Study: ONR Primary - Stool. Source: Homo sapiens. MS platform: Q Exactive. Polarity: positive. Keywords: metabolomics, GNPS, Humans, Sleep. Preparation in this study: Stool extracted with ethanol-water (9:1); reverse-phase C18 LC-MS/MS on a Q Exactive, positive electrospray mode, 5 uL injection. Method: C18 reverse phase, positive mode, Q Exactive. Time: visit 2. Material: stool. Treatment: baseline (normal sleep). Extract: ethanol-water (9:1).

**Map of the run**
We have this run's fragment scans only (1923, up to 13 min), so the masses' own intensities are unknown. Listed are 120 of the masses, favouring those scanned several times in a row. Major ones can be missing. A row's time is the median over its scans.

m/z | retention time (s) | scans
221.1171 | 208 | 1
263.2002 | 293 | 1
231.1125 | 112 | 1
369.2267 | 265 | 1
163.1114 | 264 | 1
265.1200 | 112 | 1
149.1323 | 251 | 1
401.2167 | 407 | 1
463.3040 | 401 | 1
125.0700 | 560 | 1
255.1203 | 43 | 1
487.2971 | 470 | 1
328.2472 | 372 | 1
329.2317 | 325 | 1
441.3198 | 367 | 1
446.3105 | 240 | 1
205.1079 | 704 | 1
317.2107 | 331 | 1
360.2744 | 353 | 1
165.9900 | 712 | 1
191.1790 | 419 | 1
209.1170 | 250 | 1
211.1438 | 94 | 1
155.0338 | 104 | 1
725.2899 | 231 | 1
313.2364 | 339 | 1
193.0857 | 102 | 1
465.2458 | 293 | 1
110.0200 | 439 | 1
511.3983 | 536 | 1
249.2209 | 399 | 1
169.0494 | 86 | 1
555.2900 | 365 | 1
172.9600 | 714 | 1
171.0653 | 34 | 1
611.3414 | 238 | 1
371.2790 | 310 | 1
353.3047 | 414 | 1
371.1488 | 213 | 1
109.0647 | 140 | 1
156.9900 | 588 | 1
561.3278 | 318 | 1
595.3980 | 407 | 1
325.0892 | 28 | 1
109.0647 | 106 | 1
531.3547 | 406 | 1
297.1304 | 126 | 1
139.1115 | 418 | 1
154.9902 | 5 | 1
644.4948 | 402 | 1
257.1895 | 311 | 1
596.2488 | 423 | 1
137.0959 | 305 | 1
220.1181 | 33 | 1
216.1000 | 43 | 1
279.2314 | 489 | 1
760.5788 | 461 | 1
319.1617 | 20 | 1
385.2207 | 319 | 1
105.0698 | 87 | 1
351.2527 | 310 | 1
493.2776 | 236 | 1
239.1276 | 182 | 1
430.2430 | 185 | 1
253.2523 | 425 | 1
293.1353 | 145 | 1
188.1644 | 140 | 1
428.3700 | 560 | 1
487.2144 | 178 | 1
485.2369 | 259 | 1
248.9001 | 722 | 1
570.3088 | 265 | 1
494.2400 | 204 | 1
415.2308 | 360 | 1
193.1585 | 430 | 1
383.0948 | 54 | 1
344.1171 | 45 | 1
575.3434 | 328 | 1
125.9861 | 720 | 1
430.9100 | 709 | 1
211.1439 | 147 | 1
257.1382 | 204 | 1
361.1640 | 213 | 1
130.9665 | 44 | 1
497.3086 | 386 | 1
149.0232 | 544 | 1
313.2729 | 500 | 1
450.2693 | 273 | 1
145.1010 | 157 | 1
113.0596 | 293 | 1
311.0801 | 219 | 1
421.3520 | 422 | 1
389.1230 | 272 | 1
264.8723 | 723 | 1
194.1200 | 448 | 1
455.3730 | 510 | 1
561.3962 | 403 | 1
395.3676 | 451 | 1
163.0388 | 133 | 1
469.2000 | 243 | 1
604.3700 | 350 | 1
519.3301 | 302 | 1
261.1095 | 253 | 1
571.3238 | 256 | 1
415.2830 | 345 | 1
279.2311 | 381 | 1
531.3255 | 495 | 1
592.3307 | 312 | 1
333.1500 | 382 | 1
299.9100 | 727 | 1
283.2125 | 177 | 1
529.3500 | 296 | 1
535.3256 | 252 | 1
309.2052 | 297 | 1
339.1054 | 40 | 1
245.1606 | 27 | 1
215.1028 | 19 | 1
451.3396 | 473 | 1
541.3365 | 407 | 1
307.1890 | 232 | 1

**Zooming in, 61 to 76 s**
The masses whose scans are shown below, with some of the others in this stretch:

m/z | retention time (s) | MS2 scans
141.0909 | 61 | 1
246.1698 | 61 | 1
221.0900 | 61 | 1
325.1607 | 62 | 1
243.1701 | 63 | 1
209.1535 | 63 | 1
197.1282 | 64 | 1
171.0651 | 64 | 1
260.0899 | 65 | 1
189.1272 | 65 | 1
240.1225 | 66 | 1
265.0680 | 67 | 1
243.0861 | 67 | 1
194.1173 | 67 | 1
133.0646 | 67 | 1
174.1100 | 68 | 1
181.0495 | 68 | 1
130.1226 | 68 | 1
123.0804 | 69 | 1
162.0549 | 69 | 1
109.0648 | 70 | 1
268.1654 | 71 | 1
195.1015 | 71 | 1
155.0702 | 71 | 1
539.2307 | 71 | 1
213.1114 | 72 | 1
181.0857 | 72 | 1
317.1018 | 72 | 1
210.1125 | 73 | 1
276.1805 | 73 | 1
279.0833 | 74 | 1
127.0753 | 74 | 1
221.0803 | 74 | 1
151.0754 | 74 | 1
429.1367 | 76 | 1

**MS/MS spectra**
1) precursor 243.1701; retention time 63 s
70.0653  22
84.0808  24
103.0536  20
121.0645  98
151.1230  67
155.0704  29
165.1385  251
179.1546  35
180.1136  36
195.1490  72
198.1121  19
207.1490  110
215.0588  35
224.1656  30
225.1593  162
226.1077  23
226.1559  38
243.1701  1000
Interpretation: Ion formula probably C12H23N2O3+. Estimated probability 0.85.
Assigned peaks: 243.1701 precursor; 225.1593 C12H21N2O2+ loss of H2O; 207.1490 C12H19N2O+ loss of 2 H2O; 198.1121 C10H16NO3+ loss of C2H7N; 195.1490 C11H19N2O+ loss of CH4O2; 180.1136 C11H16O2+•; 179.1546 C11H19N2+ loss of CH2O2 + H2O; 165.1385 C10H17N2+ loss of C2H6O3; 155.0704 C8H11O3+ loss of C4H12N2; 151.1230 C9H15N2+ loss of C3H8O3; 121.0645 C8H9O+; 103.0536 C8H7+; 84.0808 C5H10N+; 70.0653 C4H8N+

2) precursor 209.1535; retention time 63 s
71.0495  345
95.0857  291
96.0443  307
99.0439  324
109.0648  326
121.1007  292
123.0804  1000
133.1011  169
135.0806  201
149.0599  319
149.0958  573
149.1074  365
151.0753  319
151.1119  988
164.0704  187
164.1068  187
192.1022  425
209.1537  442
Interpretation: Ion C13H21O2+, likely [M+H]+ of C13H20O2; structure open. Estimated probability 0.80.
Assigned peaks: 209.1537 precursor; 151.1119 C10H15O+ loss of C3H6O; 151.0753 C9H11O2+ loss of C4H10; 149.0958 C10H13O+ loss of C3H8O; 135.0806 C9H11O+ loss of C4H10O; 133.1011 C10H13+ loss of C3H8O2; 123.0804 C8H11O+ loss of C5H10O; 109.0648 C7H9O+; 99.0439 C5H7O2+; 95.0857 C7H11+; 71.0495 C4H7O+

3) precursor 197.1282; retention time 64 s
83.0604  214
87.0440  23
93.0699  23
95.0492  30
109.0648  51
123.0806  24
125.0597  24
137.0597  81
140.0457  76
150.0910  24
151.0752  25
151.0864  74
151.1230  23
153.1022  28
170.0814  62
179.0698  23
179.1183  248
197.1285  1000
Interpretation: The ion is C10H17N2O2+. Estimated probability 1.00.
Assigned peaks: 197.1285 precursor; 179.1183 C10H15N2O+ loss of H2O; 153.1022 C8H13N2O+ loss of C2H4O; 151.1230 C9H15N2+ loss of CH2O2; 151.0864 C8H11N2O+ loss of C2H6O; 151.0752 C9H11O2+ loss of CH6N2; 150.0910 C9H12NO+ loss of CH5NO; 137.0597 C8H9O2+ loss of C2H8N2; 125.0597 C7H9O2+ loss of C3H8N2; 123.0806 C8H11O+ loss of C2H6N2O; 109.0648 C7H9O+ loss of C3H8N2O; 95.0492 C6H7O+; 93.0699 C7H9+; 87.0440 C4H7O2+; 83.0604 C4H7N2+

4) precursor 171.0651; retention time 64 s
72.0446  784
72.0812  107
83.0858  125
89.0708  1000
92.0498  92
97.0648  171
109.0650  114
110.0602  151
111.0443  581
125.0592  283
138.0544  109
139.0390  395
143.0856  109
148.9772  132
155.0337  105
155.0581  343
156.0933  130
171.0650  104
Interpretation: The ion is C8H11O4+. A better scan would help confirm this.

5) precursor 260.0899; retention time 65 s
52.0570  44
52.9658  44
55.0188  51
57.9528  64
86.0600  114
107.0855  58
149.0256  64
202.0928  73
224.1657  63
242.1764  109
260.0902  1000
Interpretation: Ion formula probably C12H15NNaO4+. This ion alone may not settle the call.

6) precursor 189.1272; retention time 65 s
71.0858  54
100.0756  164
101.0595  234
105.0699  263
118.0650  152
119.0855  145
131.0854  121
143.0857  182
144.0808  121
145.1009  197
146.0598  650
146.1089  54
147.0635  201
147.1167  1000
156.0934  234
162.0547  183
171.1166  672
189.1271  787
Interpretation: The ion is C13H17O+. Estimated probability 1.00.
Assigned peaks: 189.1271 precursor; 171.1166 C13H15+ loss of H2O; 156.0934 C12H12+•; 147.1167 C11H15+ loss of C2H2O; 145.1009 C11H13+ loss of C2H4O; 143.0857 C11H11+ loss of C2H6O; 131.0854 C10H11+ loss of C3H6O; 119.0855 C9H11+ loss of C4H6O; 105.0699 C8H9+ loss of C5H8O; 71.0858 C5H11+

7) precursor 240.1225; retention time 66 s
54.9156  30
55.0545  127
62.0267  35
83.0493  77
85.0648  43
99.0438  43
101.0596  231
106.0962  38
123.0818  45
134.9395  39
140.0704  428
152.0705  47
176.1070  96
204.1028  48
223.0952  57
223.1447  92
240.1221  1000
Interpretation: Ion formula probably C12H18NO4+. Estimated probability 0.64.
Assigned peaks: 240.1221 precursor; 204.1028 C12H14NO2+ loss of 2 H2O; 176.1070 C11H14NO+ loss of CH2O2 + H2O; 152.0705 C8H10NO2+ loss of C4H8O2; 140.0704 C7H10NO2+; 101.0596 C5H9O2+; 99.0438 C5H7O2+; 85.0648 C5H9O+; 83.0493 C5H7O+; 55.0545 C4H7+

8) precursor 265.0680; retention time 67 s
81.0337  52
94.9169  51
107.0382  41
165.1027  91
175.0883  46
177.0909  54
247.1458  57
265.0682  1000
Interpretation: The ion is C11H14NaO6+. This ion alone may not settle the call.

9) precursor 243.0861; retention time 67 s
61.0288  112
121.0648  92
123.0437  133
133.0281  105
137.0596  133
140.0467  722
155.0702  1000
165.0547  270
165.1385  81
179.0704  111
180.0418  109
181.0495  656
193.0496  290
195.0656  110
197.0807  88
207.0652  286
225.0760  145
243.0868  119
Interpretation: Ion C11H15O6+, likely [M+H]+ of C11H14O6; structure open. Estimated probability 0.98. Likely class: Organooxygen compounds.
Assigned peaks: 243.0868 precursor; 225.0760 C11H13O5+ loss of H2O; 207.0652 C11H11O4+ loss of 2 H2O; 197.0807 C10H13O4+ loss of CH2O2; 195.0656 C10H11O4+ loss of CH4O2; 193.0496 C10H9O4+; 181.0495 C9H9O4+ loss of C2H6O2; 180.0418 C9H8O4+•; 179.0704 C10H11O3+ loss of CH2O2 + H2O; 165.0547 C9H9O3+ loss of C2H6O3; 155.0702 C8H11O3+ loss of C3H4O3; 140.0467 C7H8O3+•; 137.0596 C8H9O2+; 133.0281 C8H5O2+; 123.0437 C7H7O2+; 121.0648 C8H9O+; 61.0288 C2H5O2+
Candidates for C11H14O6 [M+H]+, with the chance of each: 2,3-dihydroxy-1-(4-hydroxy-3,5-dimethoxyphenyl)propan-1-one, COc1cc(C(=O)C(O)CO)cc(OC)c1O 0.48; methyl 2-hydroxy-2-(4-hydroxy-3,5-dimethoxyphenyl)acetate, COC(=O)C(O)c1cc(OC)c(O)c(OC)c1 0.04; something else 0.48

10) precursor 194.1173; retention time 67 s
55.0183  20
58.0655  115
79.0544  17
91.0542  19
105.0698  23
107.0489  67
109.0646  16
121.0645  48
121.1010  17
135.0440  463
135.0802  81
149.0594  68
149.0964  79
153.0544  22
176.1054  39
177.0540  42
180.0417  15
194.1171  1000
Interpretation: The ion is C11H16NO2+. Estimated probability 0.96.
Assigned peaks: 194.1171 precursor; 149.0964 C10H13O+ loss of CH3NO; 149.0594 C9H9O2+ loss of C2H7N; 135.0802 C9H11O+ loss of C2H5NO; 135.0440 C8H7O2+ loss of C3H9N; 121.0645 C8H9O+ loss of C3H7NO; 107.0489 C7H7O+ loss of C4H9NO; 105.0698 C8H9+ loss of C3H7NO2; 91.0542 C7H7+; 58.0655 C3H8N+; 55.0183 C3H3O+

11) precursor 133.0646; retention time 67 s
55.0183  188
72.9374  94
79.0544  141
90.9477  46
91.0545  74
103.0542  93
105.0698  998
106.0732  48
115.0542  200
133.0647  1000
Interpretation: The ion is C9H9O+. Estimated probability 1.00.
Assigned peaks: 133.0647 precursor; 115.0542 C9H7+ loss of H2O; 105.0698 C8H9+ loss of CO; 103.0542 C8H7+ loss of CH2O; 91.0545 C7H7+ loss of C2H2O; 79.0544 C6H7+ loss of C3H2O; 55.0183 C3H3O+ loss of C6H6

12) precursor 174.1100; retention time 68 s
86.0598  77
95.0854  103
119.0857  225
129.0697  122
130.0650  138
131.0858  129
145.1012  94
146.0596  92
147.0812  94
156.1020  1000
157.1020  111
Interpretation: No formula scored well. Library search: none.

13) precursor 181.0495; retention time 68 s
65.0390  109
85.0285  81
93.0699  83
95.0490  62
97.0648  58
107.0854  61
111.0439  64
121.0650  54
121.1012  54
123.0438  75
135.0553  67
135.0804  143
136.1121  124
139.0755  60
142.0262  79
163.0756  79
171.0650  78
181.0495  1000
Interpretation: The ion is C9H9O4+. Estimated probability 0.99.
Assigned peaks: 181.0495 precursor; 142.0262 C6H6O4+•; 123.0438 C7H7O2+ loss of C2H2O2; 111.0439 C6H7O2+ loss of C3H2O2; 97.0648 C6H9O+ loss of C3O3; 95.0490 C6H7O+ loss of C3H2O3; 93.0699 C7H9+ loss of C2O4; 85.0285 C4H5O2+ loss of C5H4O2; 65.0390 C5H5+

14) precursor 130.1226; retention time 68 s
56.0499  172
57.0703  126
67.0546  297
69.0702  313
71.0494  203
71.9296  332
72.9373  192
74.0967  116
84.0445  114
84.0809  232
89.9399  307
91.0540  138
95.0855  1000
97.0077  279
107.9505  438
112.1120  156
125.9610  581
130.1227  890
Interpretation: Ion C7H16NO+, likely [M+H]+ of C7H15NO; structure open. Estimated probability 0.72.
Assigned peaks: 130.1227 precursor; 112.1120 C7H14N+ loss of H2O; 95.0855 C7H11+ loss of H2O + NH3; 84.0809 C5H10N+ loss of C2H6O; 74.0967 C4H12N+ loss of C3H4O; 71.0494 C4H7O+ loss of C3H9N; 69.0702 C5H9+ loss of C2H7NO; 67.0546 C5H7+; 57.0703 C4H9+ loss of C3H7NO; 56.0499 C3H6N+ loss of C4H10O

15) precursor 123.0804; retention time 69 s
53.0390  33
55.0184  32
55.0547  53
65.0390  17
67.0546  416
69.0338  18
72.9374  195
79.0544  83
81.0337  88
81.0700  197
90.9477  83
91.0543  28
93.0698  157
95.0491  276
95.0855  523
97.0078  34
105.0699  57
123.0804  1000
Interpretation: The ion is C8H11O+. Estimated probability 1.00.
Assigned peaks: 123.0804 precursor; 105.0699 C8H9+ loss of H2O; 95.0855 C7H11+ loss of CO; 95.0491 C6H7O+ loss of C2H4; 93.0698 C7H9+ loss of CH2O; 91.0543 C7H7+ loss of CH4O; 81.0700 C6H9+ loss of C2H2O; 81.0337 C5H5O+ loss of C3H6; 79.0544 C6H7+ loss of C2H4O; 67.0546 C5H7+ loss of C3H4O; 55.0547 C4H7+ loss of C4H4O; 55.0184 C3H3O+ loss of C5H8; 53.0390 C4H5+ loss of C4H6O

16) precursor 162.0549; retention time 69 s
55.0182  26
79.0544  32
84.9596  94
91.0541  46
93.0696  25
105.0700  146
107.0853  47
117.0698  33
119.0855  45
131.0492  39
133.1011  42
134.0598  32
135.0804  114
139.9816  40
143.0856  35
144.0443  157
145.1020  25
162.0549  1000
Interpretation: Ion C9H8NO2+, likely [M+H]+ of C9H7NO2; structure open.

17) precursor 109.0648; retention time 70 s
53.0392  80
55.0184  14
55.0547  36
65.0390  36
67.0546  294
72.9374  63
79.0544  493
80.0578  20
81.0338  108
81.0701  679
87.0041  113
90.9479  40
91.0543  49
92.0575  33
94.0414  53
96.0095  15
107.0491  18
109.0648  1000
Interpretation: The ion is C7H9O+. Estimated probability 1.00.
Assigned peaks: 109.0648 precursor; 91.0543 C7H7+ loss of H2O; 81.0701 C6H9+ loss of CO; 81.0338 C5H5O+ loss of C2H4; 79.0544 C6H7+ loss of CH2O; 67.0546 C5H7+ loss of C2H2O; 65.0390 C5H5+ loss of C2H4O; 55.0547 C4H7+ loss of C3H2O; 53.0392 C4H5+ loss of C3H4O

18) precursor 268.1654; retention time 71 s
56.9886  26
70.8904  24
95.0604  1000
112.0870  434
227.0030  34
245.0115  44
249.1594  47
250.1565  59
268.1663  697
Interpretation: Ion C13H22N3O3+, likely [M+H]+ of C13H21N3O3; structure open. Estimated probability 0.98. Likely class: Fatty Acyls.
Assigned peaks: 268.1663 precursor; 112.0870 C5H10N3+; 95.0604 C5H7N2+
Candidates for C13H21N3O3 [M+H]+, with the chance of each: O=C(O)CCCCCCC(=O)NCCc1cnc[nH]1 (in silico) 0.18; something else 0.82

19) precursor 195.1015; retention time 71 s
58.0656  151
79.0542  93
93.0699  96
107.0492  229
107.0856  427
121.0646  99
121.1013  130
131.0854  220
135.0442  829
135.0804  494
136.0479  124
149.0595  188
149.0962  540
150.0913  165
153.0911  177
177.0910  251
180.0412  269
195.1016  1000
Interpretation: The ion is C11H15O3+. Estimated probability 1.00.
Assigned peaks: 195.1016 precursor; 177.0910 C11H13O2+ loss of H2O; 153.0911 C9H13O2+ loss of C2H2O; 149.0962 C10H13O+ loss of CH2O2; 149.0595 C9H9O2+ loss of C2H6O; 135.0804 C9H11O+ loss of C2H4O2; 135.0442 C8H7O2+ loss of C3H8O; 131.0854 C10H11+ loss of CH2O2 + H2O; 121.0646 C8H9O+ loss of C3H6O2; 107.0856 C8H11+ loss of C3H4O3; 107.0492 C7H7O+ loss of C4H8O2; 93.0699 C7H9+; 79.0542 C6H7+

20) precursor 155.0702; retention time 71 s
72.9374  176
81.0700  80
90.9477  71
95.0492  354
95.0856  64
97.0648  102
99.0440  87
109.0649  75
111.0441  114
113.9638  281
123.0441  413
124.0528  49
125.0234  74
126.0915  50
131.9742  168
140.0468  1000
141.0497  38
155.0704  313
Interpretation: Ion C8H11O3+, likely [M+H]+ of C8H10O3; structure open. Estimated probability 0.96.
Assigned peaks: 155.0704 precursor; 140.0468 C7H8O3+•; 125.0234 C6H5O3+ loss of C2H6; 123.0441 C7H7O2+ loss of CH4O; 111.0441 C6H7O2+ loss of C2H4O; 109.0649 C7H9O+ loss of CH2O2; 99.0440 C5H7O2+ loss of C3H4O; 97.0648 C6H9O+ loss of C2H2O2; 95.0492 C6H7O+ loss of C2H4O2; 81.0700 C6H9+ loss of C2H2O3
Candidates for C8H10O3 [M+H]+, with the chance of each: Syringol, COc1cccc(OC)c1O 0.39; 2,5-Dimethoxyphenol, COc1ccc(OC)c(O)c1 0.06; 2,4-Dimethoxyphenol, COc1ccc(O)c(OC)c1 0.04; something else 0.51

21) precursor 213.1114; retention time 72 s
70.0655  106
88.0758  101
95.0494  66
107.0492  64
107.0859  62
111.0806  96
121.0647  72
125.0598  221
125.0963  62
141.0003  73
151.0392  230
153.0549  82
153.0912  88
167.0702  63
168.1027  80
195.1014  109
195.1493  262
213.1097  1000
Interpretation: Mass differences fit H2O to 195.1014, C2H6O to 167.0702, C2H4O2 to 153.0912. Low-mass fragments fit 153.0912 C9H13O2+, 153.0549 C8H9O3+, 125.0963 C8H13O+, 125.0598 C7H9O2+, 121.0647 C8H9O+, 111.0806 C7H11O+, 107.0859 C8H11+, 107.0492 C7H7O+, 95.0494 C6H7O+, 88.0758 C4H10NO+, 70.0655 C4H8N+. Possible markers: 70.0655 (proline immonium). No formula scored well. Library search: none.

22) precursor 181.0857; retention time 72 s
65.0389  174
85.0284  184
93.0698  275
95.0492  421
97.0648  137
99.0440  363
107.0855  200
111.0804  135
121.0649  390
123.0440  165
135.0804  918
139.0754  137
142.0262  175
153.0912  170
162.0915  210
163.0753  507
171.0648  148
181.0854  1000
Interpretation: The ion is C10H13O3+. Estimated probability 1.00.
Assigned peaks: 181.0854 precursor; 163.0753 C10H11O2+ loss of H2O; 153.0912 C9H13O2+ loss of CO; 139.0754 C8H11O2+ loss of C2H2O; 135.0804 C9H11O+ loss of CH2O2; 123.0440 C7H7O2+ loss of C3H6O; 121.0649 C8H9O+ loss of C2H4O2; 111.0804 C7H11O+ loss of C3H2O2; 107.0855 C8H11+ loss of C2H2O3; 99.0440 C5H7O2+ loss of C5H6O; 97.0648 C6H9O+ loss of C4H4O2; 95.0492 C6H7O+ loss of C4H6O2; 93.0698 C7H9+ loss of C3H4O3; 85.0284 C4H5O2+ loss of C6H8O; 65.0389 C5H5+

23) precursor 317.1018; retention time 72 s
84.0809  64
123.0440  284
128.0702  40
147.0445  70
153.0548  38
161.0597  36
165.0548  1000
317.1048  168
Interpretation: Ion C17H17O6+, likely [M+H]+ of C17H16O6; structure open. Estimated probability 0.83.
Assigned peaks: 317.1048 precursor; 165.0548 C9H9O3+; 147.0445 C9H7O2+; 123.0440 C7H7O2+

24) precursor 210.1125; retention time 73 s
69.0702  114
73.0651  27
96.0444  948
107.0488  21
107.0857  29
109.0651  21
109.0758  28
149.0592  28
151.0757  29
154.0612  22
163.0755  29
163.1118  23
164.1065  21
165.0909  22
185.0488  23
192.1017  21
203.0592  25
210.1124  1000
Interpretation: The ion is C11H16NO3+. Estimated probability 0.99.
Assigned peaks: 210.1124 precursor; 96.0444 C5H6NO+; 69.0702 C5H9+
Candidates for C11H15NO3 [M+H]+, with the chance of each: 6-(4-oxo-1-pyridinyl)hexanoic acid, O=C(O)CCCCCn1ccc(=O)cc1 0.28; 6-pyridin-3-yloxyhexanoic acid, O=C(O)CCCCCOc1cccnc1 0.04; something else 0.68

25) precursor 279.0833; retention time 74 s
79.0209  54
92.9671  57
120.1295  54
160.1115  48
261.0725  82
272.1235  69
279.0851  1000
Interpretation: Ion formula probably C12H16NaO6+. A better scan would help confirm this.

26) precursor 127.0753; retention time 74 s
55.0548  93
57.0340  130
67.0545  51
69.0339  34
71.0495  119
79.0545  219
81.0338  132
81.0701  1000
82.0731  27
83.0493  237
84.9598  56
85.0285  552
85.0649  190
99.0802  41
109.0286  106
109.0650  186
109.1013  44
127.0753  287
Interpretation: Ion C7H11O2+, likely [M+H]+ of C7H10O2; structure open. Estimated probability 0.78.
Assigned peaks: 127.0753 precursor; 109.0650 C7H9O+ loss of H2O; 99.0802 C6H11O+ loss of CO; 85.0649 C5H9O+ loss of C2H2O; 85.0285 C4H5O2+ loss of C3H6; 83.0493 C5H7O+ loss of C2H4O; 81.0701 C6H9+ loss of CH2O2; 81.0338 C5H5O+ loss of C2H6O; 79.0545 C6H7+ loss of CH4O2; 71.0495 C4H7O+ loss of C3H4O; 67.0545 C5H7+ loss of C2H4O2; 57.0340 C3H5O+ loss of C4H6O; 55.0548 C4H7+ loss of C3H4O2
Candidates for C7H10O2 [M+H]+, with the chance of each: 2-oxohept-3-enal, CCCC=CC(=O)C=O 0.04; 5-propylfuran-3-one, CCCC1=CC(=O)CO1 0.04; 2-propylbut-2-enedial, CCCC(C=O)=CC=O 0.04; 4-oxohept-2-enal, CCCC(=O)C=CC=O 0.04; something else 0.84

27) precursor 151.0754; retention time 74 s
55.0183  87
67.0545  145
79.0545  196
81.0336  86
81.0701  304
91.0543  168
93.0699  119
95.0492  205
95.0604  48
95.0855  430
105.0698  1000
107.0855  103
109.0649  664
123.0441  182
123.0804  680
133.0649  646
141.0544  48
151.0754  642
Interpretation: The ion is C9H11O2+. Estimated probability 1.00.
Assigned peaks: 151.0754 precursor; 133.0649 C9H9O+ loss of H2O; 123.0804 C8H11O+ loss of CO; 123.0441 C7H7O2+ loss of C2H4; 109.0649 C7H9O+ loss of C2H2O; 107.0855 C8H11+ loss of CO2; 105.0698 C8H9+ loss of CH2O2; 95.0855 C7H11+ loss of C2O2; 95.0492 C6H7O+ loss of C3H4O; 93.0699 C7H9+ loss of C2H2O2; 91.0543 C7H7+ loss of C2H4O2; 81.0701 C6H9+ loss of C3H2O2; 81.0336 C5H5O+ loss of C4H6O; 79.0545 C6H7+ loss of C3H4O2; 67.0545 C5H7+ loss of C4H4O2; 55.0183 C3H3O+ loss of C6H8O

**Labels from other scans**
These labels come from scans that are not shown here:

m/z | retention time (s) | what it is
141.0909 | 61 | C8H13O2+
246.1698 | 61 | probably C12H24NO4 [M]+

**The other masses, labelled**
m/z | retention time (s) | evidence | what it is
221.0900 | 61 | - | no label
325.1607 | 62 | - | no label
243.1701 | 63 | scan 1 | tentatively C12H23N2O3+
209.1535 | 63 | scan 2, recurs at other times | probably C13H20O2 [M+H]+ (perhaps background, or a peak's tail)
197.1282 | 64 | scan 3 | C10H17N2O2+
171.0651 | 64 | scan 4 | probably C8H11O4+
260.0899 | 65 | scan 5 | tentatively C12H15NNaO4+
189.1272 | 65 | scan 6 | C13H17O+
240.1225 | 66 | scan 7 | tentatively C12H18NO4+
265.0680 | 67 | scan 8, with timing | probably [M+Na]+ of the molecule that gives 243.0861 (C11H14O6)
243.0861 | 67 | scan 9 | probably C11H14O6 [M+H]+
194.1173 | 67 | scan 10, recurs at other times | C11H16NO2+ (perhaps background, or a peak's tail)
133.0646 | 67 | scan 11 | C9H9O+
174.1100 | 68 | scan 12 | no label
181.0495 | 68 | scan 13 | C9H9O4+
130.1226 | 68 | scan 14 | probably C7H15NO [M+H]+
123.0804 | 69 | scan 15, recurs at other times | C8H11O+ (perhaps background, or a peak's tail)
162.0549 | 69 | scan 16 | probably C9H7NO2 [M+H]+
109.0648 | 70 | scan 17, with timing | probably [M+H-H2O]+ of the molecule that gives 127.0753 (C7H10O2)
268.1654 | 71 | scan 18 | probably C13H21N3O3 [M+H]+
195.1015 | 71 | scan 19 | C11H15O3+
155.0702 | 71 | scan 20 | probably C8H10O3 [M+H]+
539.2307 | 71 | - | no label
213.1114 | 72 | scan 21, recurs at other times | no label (perhaps background, or a peak's tail)
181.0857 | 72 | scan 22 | C10H13O3+
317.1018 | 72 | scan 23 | probably C17H16O6 [M+H]+
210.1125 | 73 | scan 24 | C11H16NO3+
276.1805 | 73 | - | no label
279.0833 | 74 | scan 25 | tentatively C12H16NaO6+
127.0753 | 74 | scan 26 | probably C7H10O2 [M+H]+
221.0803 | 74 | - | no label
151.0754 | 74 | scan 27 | C9H11O2+
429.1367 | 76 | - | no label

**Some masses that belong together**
- At 67 s, 2 masses probably come from one molecule, C11H14O6: 243.0861 [M+H]+ and 265.0680 [M+Na]+.
- At 74 s, 2 masses probably come from one molecule, C7H10O2: 127.0753 [M+H]+ and 109.0648 [M+H-H2O]+.